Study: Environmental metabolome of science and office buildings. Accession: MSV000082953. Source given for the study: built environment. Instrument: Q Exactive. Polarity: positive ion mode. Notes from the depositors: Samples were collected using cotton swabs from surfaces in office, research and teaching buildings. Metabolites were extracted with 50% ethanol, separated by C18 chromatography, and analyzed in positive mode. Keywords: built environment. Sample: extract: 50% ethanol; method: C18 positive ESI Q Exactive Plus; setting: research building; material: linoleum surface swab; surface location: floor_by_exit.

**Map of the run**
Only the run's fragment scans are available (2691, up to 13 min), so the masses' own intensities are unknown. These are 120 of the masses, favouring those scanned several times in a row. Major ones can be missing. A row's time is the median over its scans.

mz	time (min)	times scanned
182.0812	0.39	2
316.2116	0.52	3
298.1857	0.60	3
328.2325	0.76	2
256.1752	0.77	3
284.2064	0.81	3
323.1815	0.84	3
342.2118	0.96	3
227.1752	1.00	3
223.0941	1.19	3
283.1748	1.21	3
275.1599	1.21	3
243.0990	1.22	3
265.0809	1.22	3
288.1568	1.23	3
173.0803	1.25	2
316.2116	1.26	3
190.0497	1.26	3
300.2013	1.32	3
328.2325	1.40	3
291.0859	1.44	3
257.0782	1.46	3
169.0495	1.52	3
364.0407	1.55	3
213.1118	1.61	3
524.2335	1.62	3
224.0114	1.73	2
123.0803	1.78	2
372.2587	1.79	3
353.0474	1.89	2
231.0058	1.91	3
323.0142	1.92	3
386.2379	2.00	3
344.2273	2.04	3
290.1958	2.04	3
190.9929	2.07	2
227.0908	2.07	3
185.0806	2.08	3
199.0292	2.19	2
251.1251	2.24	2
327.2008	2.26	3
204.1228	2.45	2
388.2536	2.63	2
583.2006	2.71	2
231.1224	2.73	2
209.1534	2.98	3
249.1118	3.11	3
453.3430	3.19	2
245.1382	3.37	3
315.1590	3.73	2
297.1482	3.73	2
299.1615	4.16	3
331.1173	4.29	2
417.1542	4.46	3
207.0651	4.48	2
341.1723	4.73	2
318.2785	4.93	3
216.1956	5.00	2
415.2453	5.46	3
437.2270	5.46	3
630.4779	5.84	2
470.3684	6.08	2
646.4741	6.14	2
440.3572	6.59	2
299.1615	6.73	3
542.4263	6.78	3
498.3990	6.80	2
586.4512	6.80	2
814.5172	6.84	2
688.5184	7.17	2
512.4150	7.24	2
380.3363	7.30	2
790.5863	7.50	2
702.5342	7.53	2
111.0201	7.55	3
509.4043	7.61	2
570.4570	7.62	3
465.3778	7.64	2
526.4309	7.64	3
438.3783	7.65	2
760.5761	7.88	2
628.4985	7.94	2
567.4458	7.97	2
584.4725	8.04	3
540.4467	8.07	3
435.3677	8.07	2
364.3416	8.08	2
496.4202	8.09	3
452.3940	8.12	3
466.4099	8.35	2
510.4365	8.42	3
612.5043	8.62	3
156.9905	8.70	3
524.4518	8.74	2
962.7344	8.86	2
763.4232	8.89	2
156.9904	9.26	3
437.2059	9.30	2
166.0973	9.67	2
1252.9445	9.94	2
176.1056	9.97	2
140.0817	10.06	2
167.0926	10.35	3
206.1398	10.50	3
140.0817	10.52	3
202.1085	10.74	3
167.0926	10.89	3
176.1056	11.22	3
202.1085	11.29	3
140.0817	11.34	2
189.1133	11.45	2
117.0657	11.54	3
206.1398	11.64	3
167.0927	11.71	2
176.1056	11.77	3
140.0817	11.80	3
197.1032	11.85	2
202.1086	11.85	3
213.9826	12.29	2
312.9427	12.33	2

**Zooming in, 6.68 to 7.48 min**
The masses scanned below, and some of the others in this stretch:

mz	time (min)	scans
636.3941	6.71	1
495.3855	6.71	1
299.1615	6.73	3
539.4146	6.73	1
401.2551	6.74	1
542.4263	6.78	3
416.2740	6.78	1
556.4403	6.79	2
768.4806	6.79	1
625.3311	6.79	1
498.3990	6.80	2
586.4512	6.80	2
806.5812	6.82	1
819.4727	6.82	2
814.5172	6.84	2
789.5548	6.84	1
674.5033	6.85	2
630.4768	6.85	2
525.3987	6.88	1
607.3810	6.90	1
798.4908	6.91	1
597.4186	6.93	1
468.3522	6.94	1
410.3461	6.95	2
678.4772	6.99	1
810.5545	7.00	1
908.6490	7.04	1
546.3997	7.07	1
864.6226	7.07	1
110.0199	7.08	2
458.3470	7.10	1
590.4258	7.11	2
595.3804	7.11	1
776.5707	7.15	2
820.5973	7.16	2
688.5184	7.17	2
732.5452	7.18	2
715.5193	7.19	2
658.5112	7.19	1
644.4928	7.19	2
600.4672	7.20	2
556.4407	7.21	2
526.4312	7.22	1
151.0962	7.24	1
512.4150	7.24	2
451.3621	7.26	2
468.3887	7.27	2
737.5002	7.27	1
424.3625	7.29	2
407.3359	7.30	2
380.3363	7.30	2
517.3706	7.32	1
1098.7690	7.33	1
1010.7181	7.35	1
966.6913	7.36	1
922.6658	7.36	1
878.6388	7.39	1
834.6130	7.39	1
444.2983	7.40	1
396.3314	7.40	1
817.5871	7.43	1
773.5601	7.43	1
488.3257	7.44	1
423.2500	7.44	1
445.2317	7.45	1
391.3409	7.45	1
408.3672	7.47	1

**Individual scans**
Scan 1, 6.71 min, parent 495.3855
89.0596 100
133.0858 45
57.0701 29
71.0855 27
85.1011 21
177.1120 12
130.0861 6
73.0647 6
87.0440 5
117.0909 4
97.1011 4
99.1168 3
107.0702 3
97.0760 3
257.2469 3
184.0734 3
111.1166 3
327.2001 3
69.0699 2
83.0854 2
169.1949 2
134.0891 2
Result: By mass alone: 130.0861 C6H12NO2+, 89.0596 C4H9O2+, 85.1011 C6H13+, 73.0647 C4H9O+, 71.0855 C5H11+, 57.0701 C4H9+. Commonly read as 89.0596 (polyethylene glycol unit), though other structures fit.

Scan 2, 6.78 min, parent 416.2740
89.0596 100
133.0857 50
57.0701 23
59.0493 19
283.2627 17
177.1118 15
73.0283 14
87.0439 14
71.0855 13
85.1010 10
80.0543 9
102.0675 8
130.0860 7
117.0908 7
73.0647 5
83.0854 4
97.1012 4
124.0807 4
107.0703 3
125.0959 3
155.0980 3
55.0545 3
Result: By mass alone: 130.0860 C6H12NO2+, 117.0908 C6H13O2+, 89.0596 C4H9O2+, 87.0439 C4H7O2+, 85.1010 C6H13+, 73.0283 C3H5O2+, 71.0855 C5H11+, 59.0493 C3H7O+, 57.0701 C4H9+. Commonly read as 89.0596 (polyethylene glycol unit), though other structures fit.

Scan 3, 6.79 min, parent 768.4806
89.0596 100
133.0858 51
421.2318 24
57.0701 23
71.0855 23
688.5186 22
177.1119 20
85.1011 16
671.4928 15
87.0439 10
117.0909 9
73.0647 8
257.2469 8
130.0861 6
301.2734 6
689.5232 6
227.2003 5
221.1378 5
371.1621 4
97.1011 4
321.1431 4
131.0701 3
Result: Best ion formula, uncertain: C34H74NO15S+.
Structure candidates for C34H70O15S [M+NH4]+, most likely first:
CCCCCCCCCCCCOCCOCCOCCOCCOCCOCCOCCOCCOCCOCCOCCOS(=O)(=O)O (0.49)
none of these (0.51)
Peaks:
57.0701 C4H9+
71.0855 C5H11+
73.0647 C4H9O+
85.1011 C6H13+
87.0439 C4H7O2+
89.0596 C4H9O2+
117.0909 C6H13O2+
177.1119 C8H17O4+
221.1378 C10H21O5+
227.2003 C14H27O2+
257.2469 C16H33O2+
301.2734 C18H37O3+
671.4928 C34H71O12+ loss of H3NO3S

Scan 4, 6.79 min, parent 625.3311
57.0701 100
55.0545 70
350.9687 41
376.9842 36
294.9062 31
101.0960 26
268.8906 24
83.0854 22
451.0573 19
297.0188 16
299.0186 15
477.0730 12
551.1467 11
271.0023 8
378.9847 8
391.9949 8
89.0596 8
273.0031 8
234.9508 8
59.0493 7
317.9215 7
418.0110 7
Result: By mass alone: 101.0960 C6H13O+, 89.0596 C4H9O2+, 83.0854 C6H11+, 59.0493 C3H7O+, 57.0701 C4H9+, 55.0545 C4H7+.

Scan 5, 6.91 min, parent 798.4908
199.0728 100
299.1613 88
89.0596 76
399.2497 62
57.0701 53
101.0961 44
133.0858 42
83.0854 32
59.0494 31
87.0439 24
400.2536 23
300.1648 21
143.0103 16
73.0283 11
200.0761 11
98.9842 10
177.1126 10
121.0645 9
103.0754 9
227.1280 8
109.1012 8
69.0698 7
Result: By mass alone: 121.0645 C8H9O+, 109.1012 C8H13+, 103.0754 C5H11O2+, 101.0961 C6H13O+, 89.0596 C4H9O2+, 87.0439 C4H7O2+, 83.0854 C6H11+, 73.0283 C3H5O2+, 69.0698 C5H9+, 59.0494 C3H7O+, 57.0701 C4H9+. Commonly read as 89.0596 (polyethylene glycol unit), though other structures fit.

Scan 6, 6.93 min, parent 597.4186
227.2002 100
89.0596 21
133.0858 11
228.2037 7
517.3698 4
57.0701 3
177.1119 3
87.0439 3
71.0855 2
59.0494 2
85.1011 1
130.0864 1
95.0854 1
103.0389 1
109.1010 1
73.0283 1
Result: Tentatively CCCCCCCCCCCC(=O)OCCOCCOCCOCCOCCOCCOCCOCCOCCO or a related isomer (C30H60O11, [M+H]+).
Peaks:
89.0596 C4H9O2+
227.2002 C14H27O2+

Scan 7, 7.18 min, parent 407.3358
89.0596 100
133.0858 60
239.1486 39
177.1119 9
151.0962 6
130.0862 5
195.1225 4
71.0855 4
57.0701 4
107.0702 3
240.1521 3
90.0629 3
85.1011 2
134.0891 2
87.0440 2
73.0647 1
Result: [M+H]+ of Laureth-5 (C22H46O6); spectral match. CCCCCCCCCCCCOCCOCCOCCOCCOCCO Chain, branch and double-bond positions are not determined. (Organooxygen compounds).
Peaks:
57.0701 C4H9+
71.0855 C5H11+
85.1011 C6H13+
151.0962 C6H15O4+
195.1225 C8H19O5+
239.1486 C10H23O6+ loss of C12H24

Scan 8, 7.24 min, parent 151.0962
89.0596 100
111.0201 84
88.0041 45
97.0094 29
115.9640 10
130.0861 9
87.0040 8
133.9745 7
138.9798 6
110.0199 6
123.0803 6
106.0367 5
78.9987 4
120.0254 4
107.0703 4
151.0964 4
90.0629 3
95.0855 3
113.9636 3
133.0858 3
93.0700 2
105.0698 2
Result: [M+H]+ of C6H14O4; best candidate, uncertain: Triethylene glycol, OCCOCCOCCO. Some main peaks are unassigned, so the spectrum may be mixed.

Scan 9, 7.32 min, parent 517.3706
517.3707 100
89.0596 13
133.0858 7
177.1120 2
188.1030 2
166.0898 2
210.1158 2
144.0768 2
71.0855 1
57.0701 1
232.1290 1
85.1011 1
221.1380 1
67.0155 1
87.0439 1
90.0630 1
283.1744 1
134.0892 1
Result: Best ion formula, uncertain: C26H54NaO8+.
Structure candidates for C26H54O8 [M+Na]+, most likely first:
Dodecylheptaglycol, CCCCCCCCCCCCOCCOCCOCCOCCOCCOCCOCCO (0.26)
CCCCCCCCCCOCCOCCOCCOCCOCCOCCOCCOCC (0.05)
none of these (0.69)
Peaks:
57.0701 C4H9+
67.0155 C2H4NaO+
71.0855 C5H11+
85.1011 C6H13+
87.0439 C4H7O2+
89.0596 C4H9O2+
177.1120 C8H17O4+
221.1380 C10H21O5+
283.1744 C12H27O7+
517.3707 C26H54NaO8+ (precursor)

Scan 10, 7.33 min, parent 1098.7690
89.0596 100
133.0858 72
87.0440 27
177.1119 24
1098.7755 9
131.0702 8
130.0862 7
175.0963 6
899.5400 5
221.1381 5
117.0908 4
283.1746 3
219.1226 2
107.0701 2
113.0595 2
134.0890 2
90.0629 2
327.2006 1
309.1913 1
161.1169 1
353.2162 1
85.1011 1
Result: Best ion formula, uncertain: C60H108NO16+. This ion alone may not settle the call.
Peaks:
87.0440 C4H7O2+
117.0908 C6H13O2+
130.0862 C6H12NO2+
131.0702 C6H11O3+
175.0963 C8H15O4+
1098.7755 C60H108NO16+ (precursor)

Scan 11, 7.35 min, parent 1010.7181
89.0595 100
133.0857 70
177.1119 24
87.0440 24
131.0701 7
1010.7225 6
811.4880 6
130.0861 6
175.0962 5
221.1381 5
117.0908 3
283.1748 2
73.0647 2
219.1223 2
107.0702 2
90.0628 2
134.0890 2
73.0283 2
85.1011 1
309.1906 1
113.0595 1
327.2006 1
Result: Best ion formula, uncertain: C49H104NO19+.
Structure candidates for C49H100O19 [M+NH4]+, most likely first:
CCCCCCCCCCCCCOCCOCCOCCOCCOCCOCCOCCOCCOCCOCCOCCOCCOCCOCCOCCOCCOCCOCCO (0.38)
CC(C)CCCCCCCCCCOCCOCCOCCOCCOCCOCCOCCOCCOCCOCCOCCOCCOCCOCCOCCOCCOCCOCCO (0.11)
none of these (0.51)
Peaks:
87.0440 C4H7O2+
89.0595 C4H9O2+
131.0701 C6H11O3+
175.0962 C8H15O4+
177.1119 C8H17O4+
221.1381 C10H21O5+
811.4880 C36H75O19+ loss of C13H29N
1010.7225 C49H104NO19+ (precursor)

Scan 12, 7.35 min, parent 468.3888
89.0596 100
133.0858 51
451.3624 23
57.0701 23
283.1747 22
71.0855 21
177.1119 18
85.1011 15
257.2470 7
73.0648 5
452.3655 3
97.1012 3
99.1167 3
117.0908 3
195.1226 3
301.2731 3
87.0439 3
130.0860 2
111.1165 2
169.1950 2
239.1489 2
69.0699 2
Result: Tentatively Hexaethylene glycol monododecyl ether, CCCCCCCCCCCCOCCOCCOCCOCCOCCOCCO or a related isomer (C24H50O7, [M+NH4]+).
Peaks:
57.0701 C4H9+
71.0855 C5H11+
73.0648 C4H9O+
85.1011 C6H13+
257.2470 C16H33O2+
283.1747 C12H27O7+ loss of C12H27N
451.3624 C24H51O7+ loss of NH3

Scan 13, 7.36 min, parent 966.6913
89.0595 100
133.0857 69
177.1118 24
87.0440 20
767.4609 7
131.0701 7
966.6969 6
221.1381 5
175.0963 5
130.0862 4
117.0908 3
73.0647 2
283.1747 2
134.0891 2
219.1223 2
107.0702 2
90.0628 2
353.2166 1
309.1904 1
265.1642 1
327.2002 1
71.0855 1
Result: Tentatively CCCCCCCCCCCCCOCCOCCOCCOCCOCCOCCOCCOCCOCCOCCOCCOCCOCCOCCOCCOCCOCCO or a related isomer (C47H96O18, [M+NH4]+).
Structure candidates for C47H96O18 [M+NH4]+, most likely first:
CCCCCCCCCCCCCOCCOCCOCCOCCOCCOCCOCCOCCOCCOCCOCCOCCOCCOCCOCCOCCOCCO (0.30)
CC(C)CCCCCCCCCCOCCOCCOCCOCCOCCOCCOCCOCCOCCOCCOCCOCCOCCOCCOCCOCCOCCO (0.11)
none of these (0.59)
Peaks:
87.0440 C4H7O2+
89.0595 C4H9O2+
131.0701 C6H11O3+
175.0963 C8H15O4+
177.1118 C8H17O4+
221.1381 C10H21O5+
767.4609 C34H71O18+ loss of C13H29N
966.6969 C47H100NO18+ (precursor)

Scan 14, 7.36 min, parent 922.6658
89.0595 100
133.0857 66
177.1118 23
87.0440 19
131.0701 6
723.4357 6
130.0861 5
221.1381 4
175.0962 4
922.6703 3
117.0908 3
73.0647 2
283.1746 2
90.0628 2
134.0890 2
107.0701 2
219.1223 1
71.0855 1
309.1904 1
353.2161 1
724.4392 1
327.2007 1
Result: Tentatively CCCCCCCCCCCCCOCCOCCOCCOCCOCCOCCOCCOCCOCCOCCOCCOCCOCCOCCOCCOCCO or a related isomer (C45H92O17, [M+NH4]+). Class: Organooxygen compounds.
Structure candidates for C45H92O17 [M+NH4]+, most likely first:
CCCCCCCCCCCCCOCCOCCOCCOCCOCCOCCOCCOCCOCCOCCOCCOCCOCCOCCOCCOCCO (0.41)
CC(C)CCCCCCCCCCOCCOCCOCCOCCOCCOCCOCCOCCOCCOCCOCCOCCOCCOCCOCCOCCO (0.03)
none of these (0.56)
Peaks:
87.0440 C4H7O2+
89.0595 C4H9O2+
131.0701 C6H11O3+
175.0962 C8H15O4+
177.1118 C8H17O4+
221.1381 C10H21O5+
723.4357 C32H67O17+ loss of C13H29N
922.6703 C45H96NO17+ (precursor)

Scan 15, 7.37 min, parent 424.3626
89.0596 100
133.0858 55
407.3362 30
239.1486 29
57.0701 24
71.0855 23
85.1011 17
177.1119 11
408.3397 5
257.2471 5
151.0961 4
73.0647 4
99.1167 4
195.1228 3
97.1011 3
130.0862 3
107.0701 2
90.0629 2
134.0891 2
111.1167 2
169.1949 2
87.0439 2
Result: Comes out with scan 7, and together they fit one molecule, C22H46O6, as [M+H]+ there and [M+NH4]+ here. [M+NH4]+ of C22H46O6; probably Laureth-5, CCCCCCCCCCCCOCCOCCOCCOCCOCCO or a near isomer.
Peaks:
57.0701 C4H9+
71.0855 C5H11+
73.0647 C4H9O+
85.1011 C6H13+
151.0961 C6H15O4+
239.1486 C10H23O6+ loss of C12H27N
407.3362 C22H47O6+ loss of NH3

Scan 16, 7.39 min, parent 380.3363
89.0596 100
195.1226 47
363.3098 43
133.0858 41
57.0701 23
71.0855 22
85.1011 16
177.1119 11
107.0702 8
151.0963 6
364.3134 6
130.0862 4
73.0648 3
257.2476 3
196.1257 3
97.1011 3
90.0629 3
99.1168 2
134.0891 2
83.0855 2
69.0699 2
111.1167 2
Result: [M+NH4]+ of C20H42O5; probably 3,6,9,12-Tetraoxatetracosan-1-ol, CCCCCCCCCCCCOCCOCCOCCOCCO or a near isomer.
Peaks:
57.0701 C4H9+
71.0855 C5H11+
85.1011 C6H13+
107.0702 C4H11O3+
151.0963 C6H15O4+
195.1226 C8H19O5+ loss of C12H27N
363.3098 C20H43O5+ loss of NH3

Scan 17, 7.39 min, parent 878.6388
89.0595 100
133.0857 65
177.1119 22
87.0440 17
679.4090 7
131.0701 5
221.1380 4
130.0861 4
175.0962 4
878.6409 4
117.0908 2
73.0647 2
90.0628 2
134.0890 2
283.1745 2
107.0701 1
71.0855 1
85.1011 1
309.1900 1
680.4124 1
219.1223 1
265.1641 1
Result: Best ion formula, uncertain: C43H92NO16+.
Structure candidates for C43H88O16 [M+NH4]+, most likely first:
CCCCCCCCCCCCCOCCOCCOCCOCCOCCOCCOCCOCCOCCOCCOCCOCCOCCOCCOCCO (0.34)
none of these (0.66)
Peaks:
87.0440 C4H7O2+
89.0595 C4H9O2+
131.0701 C6H11O3+
177.1119 C8H17O4+
221.1380 C10H21O5+
679.4090 C30H63O16+ loss of C13H29N
878.6409 C43H92NO16+ (precursor)

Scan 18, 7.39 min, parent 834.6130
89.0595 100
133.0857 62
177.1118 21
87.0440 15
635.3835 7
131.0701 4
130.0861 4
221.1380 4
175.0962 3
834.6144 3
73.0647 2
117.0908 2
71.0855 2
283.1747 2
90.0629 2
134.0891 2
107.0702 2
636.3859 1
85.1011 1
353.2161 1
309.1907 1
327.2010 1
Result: Tentatively CCCCCCCCCCCCCOCCOCCOCCOCCOCCOCCOCCOCCOCCOCCOCCOCCOCCOCCO or a related isomer (C41H84O15, [M+NH4]+). Class: Organooxygen compounds.
Structure candidates for C41H84O15 [M+NH4]+, most likely first:
CCCCCCCCCCCCCOCCOCCOCCOCCOCCOCCOCCOCCOCCOCCOCCOCCOCCOCCO (0.37)
CC(C)CCCCCCCCCCOCCOCCOCCOCCOCCOCCOCCOCCOCCOCCOCCOCCOCCOCCO (0.05)
none of these (0.58)
Peaks:
87.0440 C4H7O2+
89.0595 C4H9O2+
131.0701 C6H11O3+
177.1118 C8H17O4+
221.1380 C10H21O5+
635.3835 C28H59O15+ loss of C13H29N
834.6144 C41H88NO15+ (precursor)

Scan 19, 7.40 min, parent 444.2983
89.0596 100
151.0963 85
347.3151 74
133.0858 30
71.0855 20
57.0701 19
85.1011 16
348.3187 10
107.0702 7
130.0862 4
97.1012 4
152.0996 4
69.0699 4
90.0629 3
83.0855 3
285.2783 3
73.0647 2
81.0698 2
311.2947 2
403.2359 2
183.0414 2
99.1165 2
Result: [M+NH4]+ of C20H42O7S; probably 2-[2-(2-tetradecoxyethoxy)ethoxy]ethyl hydrogen sulfate, CCCCCCCCCCCCCCOCCOCCOCCOS(=O)(=O)O or a near isomer.
Peaks:
57.0701 C4H9+
71.0855 C5H11+
85.1011 C6H13+
89.0596 C4H9O2+
107.0702 C4H11O3+
151.0963 C6H15O4+
347.3151 C20H43O4+ loss of H3NO3S

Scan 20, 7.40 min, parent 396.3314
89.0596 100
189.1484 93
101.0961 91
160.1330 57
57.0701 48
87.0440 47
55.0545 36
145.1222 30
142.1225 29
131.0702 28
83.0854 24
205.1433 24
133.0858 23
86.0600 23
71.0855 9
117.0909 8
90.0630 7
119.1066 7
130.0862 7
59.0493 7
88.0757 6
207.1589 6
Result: Best ion formula, uncertain: C20H46NO6+. The call may need more than this one scan.
Peaks:
55.0545 C4H7+
57.0701 C4H9+
59.0493 C3H7O+
71.0855 C5H11+
83.0854 C6H11+
87.0440 C4H7O2+
89.0596 C4H9O2+
101.0961 C6H13O+
117.0909 C6H13O2+
119.1066 C6H15O2+
131.0702 C6H11O3+
145.1222 C8H17O2+
160.1330 C8H18NO2+
189.1484 C10H21O3+
205.1433 C10H21O4+
207.1589 C10H23O4+ loss of C10H23NO2

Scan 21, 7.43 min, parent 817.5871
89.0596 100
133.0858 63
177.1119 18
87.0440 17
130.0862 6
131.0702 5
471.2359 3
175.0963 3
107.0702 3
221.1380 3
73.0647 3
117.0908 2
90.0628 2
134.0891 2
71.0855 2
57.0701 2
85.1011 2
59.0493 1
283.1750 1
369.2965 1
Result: Elutes with scan 18, and the two masses fit one molecule, C41H84O15, as [M+NH4]+ there and [M+H]+ here. Tentatively CCCCCCCCCCCCCOCCOCCOCCOCCOCCOCCOCCOCCOCCOCCOCCOCCOCCOCCO or a related isomer (C41H84O15, [M+H]+).
Peaks:
87.0440 C4H7O2+
89.0596 C4H9O2+
131.0702 C6H11O3+
177.1119 C8H17O4+

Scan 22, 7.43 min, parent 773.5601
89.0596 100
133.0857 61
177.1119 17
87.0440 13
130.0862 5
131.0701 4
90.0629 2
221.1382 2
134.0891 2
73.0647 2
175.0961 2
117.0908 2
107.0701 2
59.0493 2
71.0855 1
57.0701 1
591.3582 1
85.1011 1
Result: Best ion formula, uncertain: C39H81O14+. This ion alone may not settle the call.
Peaks:
87.0440 C4H7O2+
89.0596 C4H9O2+
131.0701 C6H11O3+
177.1119 C8H17O4+

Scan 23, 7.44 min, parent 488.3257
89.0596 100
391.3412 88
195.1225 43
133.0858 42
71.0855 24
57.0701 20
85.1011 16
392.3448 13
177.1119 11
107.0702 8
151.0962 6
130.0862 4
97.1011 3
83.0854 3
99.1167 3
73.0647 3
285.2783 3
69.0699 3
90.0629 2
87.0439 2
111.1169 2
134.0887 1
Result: [M+NH4]+ of C22H46O8S; probably CCCCCCCCCCCCCCOCCOCCOCCOCCOS(=O)(=O)O or a near isomer. Class: Organic sulfuric acids and derivatives.
Peaks:
57.0701 C4H9+
71.0855 C5H11+
85.1011 C6H13+
89.0596 C4H9O2+
107.0702 C4H11O3+
151.0962 C6H15O4+
177.1119 C8H17O4+
195.1225 C8H19O5+
391.3412 C22H47O5+ loss of H3NO3S

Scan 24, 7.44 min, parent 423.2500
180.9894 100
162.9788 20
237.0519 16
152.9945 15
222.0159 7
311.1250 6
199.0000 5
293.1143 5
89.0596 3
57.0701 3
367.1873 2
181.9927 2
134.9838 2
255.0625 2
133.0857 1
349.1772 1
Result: [M+H]+ of C20H39O7P, probably dibutyl 2-dibutoxyphosphorylbutanedioate, CCCCOC(=O)CC(C(=O)OCCCC)P(=O)(OCCCC)OCCCC.
Structure candidates for C20H39O7P [M+H]+, most likely first:
dibutyl 2-dibutoxyphosphorylbutanedioate, CCCCOC(=O)CC(C(=O)OCCCC)P(=O)(OCCCC)OCCCC (0.75)
none of these (0.25)
Peaks:
152.9945 C3H6O5P+
162.9788 C4H4O5P+
180.9894 C4H6O6P+
199.0000 C4H8O7P+
237.0519 C8H14O6P+ loss of C12H26O
293.1143 C12H22O6P+ loss of C8H18O
311.1250 C12H24O7P+ loss of C8H16

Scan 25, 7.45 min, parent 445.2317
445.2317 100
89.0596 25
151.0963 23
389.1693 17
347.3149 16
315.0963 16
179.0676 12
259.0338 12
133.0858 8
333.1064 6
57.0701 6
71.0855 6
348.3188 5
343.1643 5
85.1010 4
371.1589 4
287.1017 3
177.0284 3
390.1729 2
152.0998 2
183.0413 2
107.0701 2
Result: Appears at about the same time as scan 24, and together they fit one molecule, C20H39O7P, as [M+H]+ there and [M+Na]+ here. Tentatively dibutyl 2-dibutoxyphosphorylbutanedioate, CCCCOC(=O)CC(C(=O)OCCCC)P(=O)(OCCCC)OCCCC or a related isomer (C20H39O7P, [M+Na]+).
Structure candidates for C20H39O7P [M+Na]+, most likely first:
dibutyl 2-dibutoxyphosphorylbutanedioate, CCCCOC(=O)CC(C(=O)OCCCC)P(=O)(OCCCC)OCCCC (0.32)
none of these (0.68)
Peaks:
57.0701 C4H9+
71.0855 C5H11+
85.1010 C6H13+
89.0596 C4H9O2+
107.0701 C4H11O3+
151.0963 C6H15O4+
177.0284 C4H11NaO4P+
179.0676 C8H12NaO3+
259.0338 C8H13NaO6P+ loss of C12H26O
287.1017 C11H21NaO5P+ loss of C9H18O2
315.0963 C12H21NaO6P+ loss of C8H18O
333.1064 C12H23NaO7P+ loss of C8H16
343.1643 C15H29NaO5P+ loss of C5H10O2
371.1589 C16H29NaO6P+ loss of C4H10O
389.1693 C16H31NaO7P+ loss of C4H8
445.2317 C20H39NaO7P+ (precursor)

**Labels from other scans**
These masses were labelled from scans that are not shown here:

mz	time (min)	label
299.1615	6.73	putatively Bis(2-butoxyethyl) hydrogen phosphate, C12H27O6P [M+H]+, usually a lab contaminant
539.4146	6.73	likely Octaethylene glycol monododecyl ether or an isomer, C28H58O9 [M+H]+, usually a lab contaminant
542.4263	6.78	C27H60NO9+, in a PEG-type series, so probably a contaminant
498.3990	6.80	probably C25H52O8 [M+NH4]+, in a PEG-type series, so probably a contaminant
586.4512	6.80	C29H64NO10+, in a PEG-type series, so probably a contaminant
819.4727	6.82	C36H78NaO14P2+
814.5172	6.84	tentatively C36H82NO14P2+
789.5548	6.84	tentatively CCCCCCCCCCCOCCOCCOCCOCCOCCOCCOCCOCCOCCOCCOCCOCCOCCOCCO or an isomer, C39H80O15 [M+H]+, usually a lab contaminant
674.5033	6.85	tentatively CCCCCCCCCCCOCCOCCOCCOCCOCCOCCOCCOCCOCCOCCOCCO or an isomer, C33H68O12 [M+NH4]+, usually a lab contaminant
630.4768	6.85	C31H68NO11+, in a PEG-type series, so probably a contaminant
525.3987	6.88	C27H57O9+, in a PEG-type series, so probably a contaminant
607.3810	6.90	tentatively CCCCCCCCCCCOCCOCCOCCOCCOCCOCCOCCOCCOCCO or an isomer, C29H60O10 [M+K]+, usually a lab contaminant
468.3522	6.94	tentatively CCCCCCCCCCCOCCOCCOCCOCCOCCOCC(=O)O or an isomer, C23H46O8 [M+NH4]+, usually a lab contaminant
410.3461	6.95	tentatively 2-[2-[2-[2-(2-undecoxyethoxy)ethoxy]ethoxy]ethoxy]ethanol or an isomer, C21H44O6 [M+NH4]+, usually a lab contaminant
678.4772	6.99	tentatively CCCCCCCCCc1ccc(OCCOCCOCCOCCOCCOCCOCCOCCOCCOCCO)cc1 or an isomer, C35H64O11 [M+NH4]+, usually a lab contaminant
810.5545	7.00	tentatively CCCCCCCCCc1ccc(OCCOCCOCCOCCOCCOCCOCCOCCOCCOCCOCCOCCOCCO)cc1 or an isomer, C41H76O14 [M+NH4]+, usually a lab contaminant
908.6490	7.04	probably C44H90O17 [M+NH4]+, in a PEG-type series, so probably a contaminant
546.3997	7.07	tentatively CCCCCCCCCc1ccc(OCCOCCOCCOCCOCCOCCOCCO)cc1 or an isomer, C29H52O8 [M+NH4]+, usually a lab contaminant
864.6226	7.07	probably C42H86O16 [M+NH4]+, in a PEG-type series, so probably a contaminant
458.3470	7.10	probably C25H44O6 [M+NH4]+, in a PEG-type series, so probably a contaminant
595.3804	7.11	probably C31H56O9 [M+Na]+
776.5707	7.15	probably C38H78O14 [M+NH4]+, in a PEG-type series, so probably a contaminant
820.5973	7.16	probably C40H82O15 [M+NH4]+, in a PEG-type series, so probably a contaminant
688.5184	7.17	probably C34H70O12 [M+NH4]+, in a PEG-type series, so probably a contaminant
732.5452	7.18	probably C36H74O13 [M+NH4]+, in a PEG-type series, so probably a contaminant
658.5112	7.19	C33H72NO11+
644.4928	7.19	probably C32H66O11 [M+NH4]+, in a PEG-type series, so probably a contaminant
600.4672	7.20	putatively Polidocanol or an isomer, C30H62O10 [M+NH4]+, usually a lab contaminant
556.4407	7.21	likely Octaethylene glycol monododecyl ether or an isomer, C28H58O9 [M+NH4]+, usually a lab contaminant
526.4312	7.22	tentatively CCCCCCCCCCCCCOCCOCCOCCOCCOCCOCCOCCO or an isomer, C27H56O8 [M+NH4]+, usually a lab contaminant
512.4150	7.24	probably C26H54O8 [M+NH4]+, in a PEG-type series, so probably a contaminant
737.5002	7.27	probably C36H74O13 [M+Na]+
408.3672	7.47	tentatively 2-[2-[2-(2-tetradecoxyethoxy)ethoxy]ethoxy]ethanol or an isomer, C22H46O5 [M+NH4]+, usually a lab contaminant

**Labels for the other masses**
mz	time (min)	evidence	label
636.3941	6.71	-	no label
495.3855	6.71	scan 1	no label
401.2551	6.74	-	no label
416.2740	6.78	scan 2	no label
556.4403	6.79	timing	probably [M+NH4]+ of the molecule that gives 539.4146 (likely Octaethylene glycol monododecyl ether or an isomer), usually a lab contaminant
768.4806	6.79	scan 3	tentatively C34H74NO15S+
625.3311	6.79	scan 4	no label
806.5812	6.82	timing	probably [M+NH4]+ of the molecule that gives 789.5548 (C39H80O15), usually a lab contaminant
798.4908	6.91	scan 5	no label
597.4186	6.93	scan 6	tentatively CCCCCCCCCCCC(=O)OCCOCCOCCOCCOCCOCCOCCOCCOCCO or an isomer, C30H60O11 [M+H]+, usually a lab contaminant
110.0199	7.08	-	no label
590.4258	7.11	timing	probably [M+NH4]+ of the molecule that gives 595.3804 (C31H56O9)
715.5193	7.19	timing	probably [M+H]+ of the molecule that gives 732.5452 (C36H74O13), in a PEG-type series, so probably a contaminant
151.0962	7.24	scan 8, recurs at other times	tentatively Triethylene glycol, C6H14O4 [M+H]+ (the spectrum may be mixed), usually a lab contaminant (perhaps background, or a peak's tail)
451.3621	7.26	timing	probably [M+H]+ of the molecule that gives 468.3887 (tentatively Hexaethylene glycol monododecyl ether or an isomer), usually a lab contaminant
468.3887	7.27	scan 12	tentatively Hexaethylene glycol monododecyl ether or an isomer, C24H50O7 [M+NH4]+, usually a lab contaminant
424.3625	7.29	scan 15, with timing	probably [M+NH4]+ of the molecule that gives 407.3359 (putatively Laureth-5 or an isomer), usually a lab contaminant
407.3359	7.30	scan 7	putatively Laureth-5 or an isomer, C22H46O6 [M+H]+, usually a lab contaminant
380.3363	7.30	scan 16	likely 3,6,9,12-Tetraoxatetracosan-1-ol or an isomer, C20H42O5 [M+NH4]+, usually a lab contaminant
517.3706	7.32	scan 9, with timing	probably [M+Na]+ of the molecule that gives 512.4150 (C26H54O8), in a PEG-type series, so probably a contaminant
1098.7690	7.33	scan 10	tentatively C60H108NO16+
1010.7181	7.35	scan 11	tentatively C49H104NO19+
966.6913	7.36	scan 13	tentatively CCCCCCCCCCCCCOCCOCCOCCOCCOCCOCCOCCOCCOCCOCCOCCOCCOCCOCCOCCOCCOCCO or an isomer, C47H96O18 [M+NH4]+, usually a lab contaminant
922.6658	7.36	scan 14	tentatively CCCCCCCCCCCCCOCCOCCOCCOCCOCCOCCOCCOCCOCCOCCOCCOCCOCCOCCOCCOCCO or an isomer, C45H92O17 [M+NH4]+, usually a lab contaminant
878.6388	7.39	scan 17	tentatively C43H92NO16+, in a PEG-type series, so probably a contaminant
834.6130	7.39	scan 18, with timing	probably [M+NH4]+ of the molecule that gives 817.5871 (C41H84O15), usually a lab contaminant
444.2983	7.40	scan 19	likely 2-[2-(2-tetradecoxyethoxy)ethoxy]ethyl hydrogen sulfate or an isomer, C20H42O7S [M+NH4]+, usually a lab contaminant
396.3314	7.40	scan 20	tentatively C20H46NO6+
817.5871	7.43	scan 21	tentatively CCCCCCCCCCCCCOCCOCCOCCOCCOCCOCCOCCOCCOCCOCCOCCOCCOCCOCCO or an isomer, C41H84O15 [M+H]+, usually a lab contaminant
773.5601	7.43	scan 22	tentatively C39H81O14+
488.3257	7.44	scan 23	likely CCCCCCCCCCCCCCOCCOCCOCCOCCOS(=O)(=O)O or an isomer, C22H46O8S [M+NH4]+, usually a lab contaminant
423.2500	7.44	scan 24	likely dibutyl 2-dibutoxyphosphorylbutanedioate, C20H39O7P [M+H]+, usually a lab contaminant
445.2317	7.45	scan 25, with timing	probably [M+Na]+ of the molecule that gives 423.2500 (likely dibutyl 2-dibutoxyphosphorylbutanedioate), usually a lab contaminant
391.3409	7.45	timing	probably [M+H]+ of the molecule that gives 408.3672 (C22H46O5), usually a lab contaminant

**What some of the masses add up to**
- At 6.73 min, 2 masses probably come from one molecule, likely Octaethylene glycol monododecyl ether or an isomer (C28H58O9), usually a lab contaminant: 539.4146 [M+H]+ and 556.4403 [M+NH4]+.
- At 6.84 min, 2 masses probably come from one molecule, tentatively CCCCCCCCCCCOCCOCCOCCOCCOCCOCCOCCOCCOCCOCCOCCOCCOCCOCCO or an isomer (C39H80O15), usually a lab contaminant: 789.5548 [M+H]+ and 806.5812 [M+NH4]+.
- At 7.11 min, 2 masses probably come from one molecule, C31H56O9: 595.3804 [M+Na]+ and 590.4258 [M+NH4]+.
- At 7.18 min, 2 masses probably come from one molecule, C36H74O13, in a PEG-type series, so probably a contaminant: 732.5452 [M+NH4]+ and 715.5193 [M+H]+.
- At 7.24 min, 2 masses probably come from one molecule, C26H54O8, in a PEG-type series, so probably a contaminant: 512.4150 [M+NH4]+ and 517.3706 [M+Na]+.
- At 7.27 min, 2 masses probably come from one molecule, tentatively Hexaethylene glycol monododecyl ether or an isomer (C24H50O7), usually a lab contaminant: 468.3887 [M+NH4]+ and 451.3621 [M+H]+.
- At 7.30 min, 2 masses probably come from one molecule, putatively Laureth-5 or an isomer (C22H46O6), usually a lab contaminant: 407.3359 [M+H]+ and 424.3625 [M+NH4]+.
- At 7.43 min, 2 masses probably come from one molecule, tentatively CCCCCCCCCCCCCOCCOCCOCCOCCOCCOCCOCCOCCOCCOCCOCCOCCOCCOCCO or an isomer (C41H84O15), usually a lab contaminant: 817.5871 [M+H]+ and 834.6130 [M+NH4]+.
- At 7.44 min, 2 masses probably come from one molecule, likely dibutyl 2-dibutoxyphosphorylbutanedioate (C20H39O7P), usually a lab contaminant: 423.2500 [M+H]+ and 445.2317 [M+Na]+.
- At 7.47 min, 2 masses probably come from one molecule, tentatively 2-[2-[2-(2-tetradecoxyethoxy)ethoxy]ethoxy]ethanol or an isomer (C22H46O5), usually a lab contaminant: 408.3672 [M+NH4]+ and 391.3409 [M+H]+.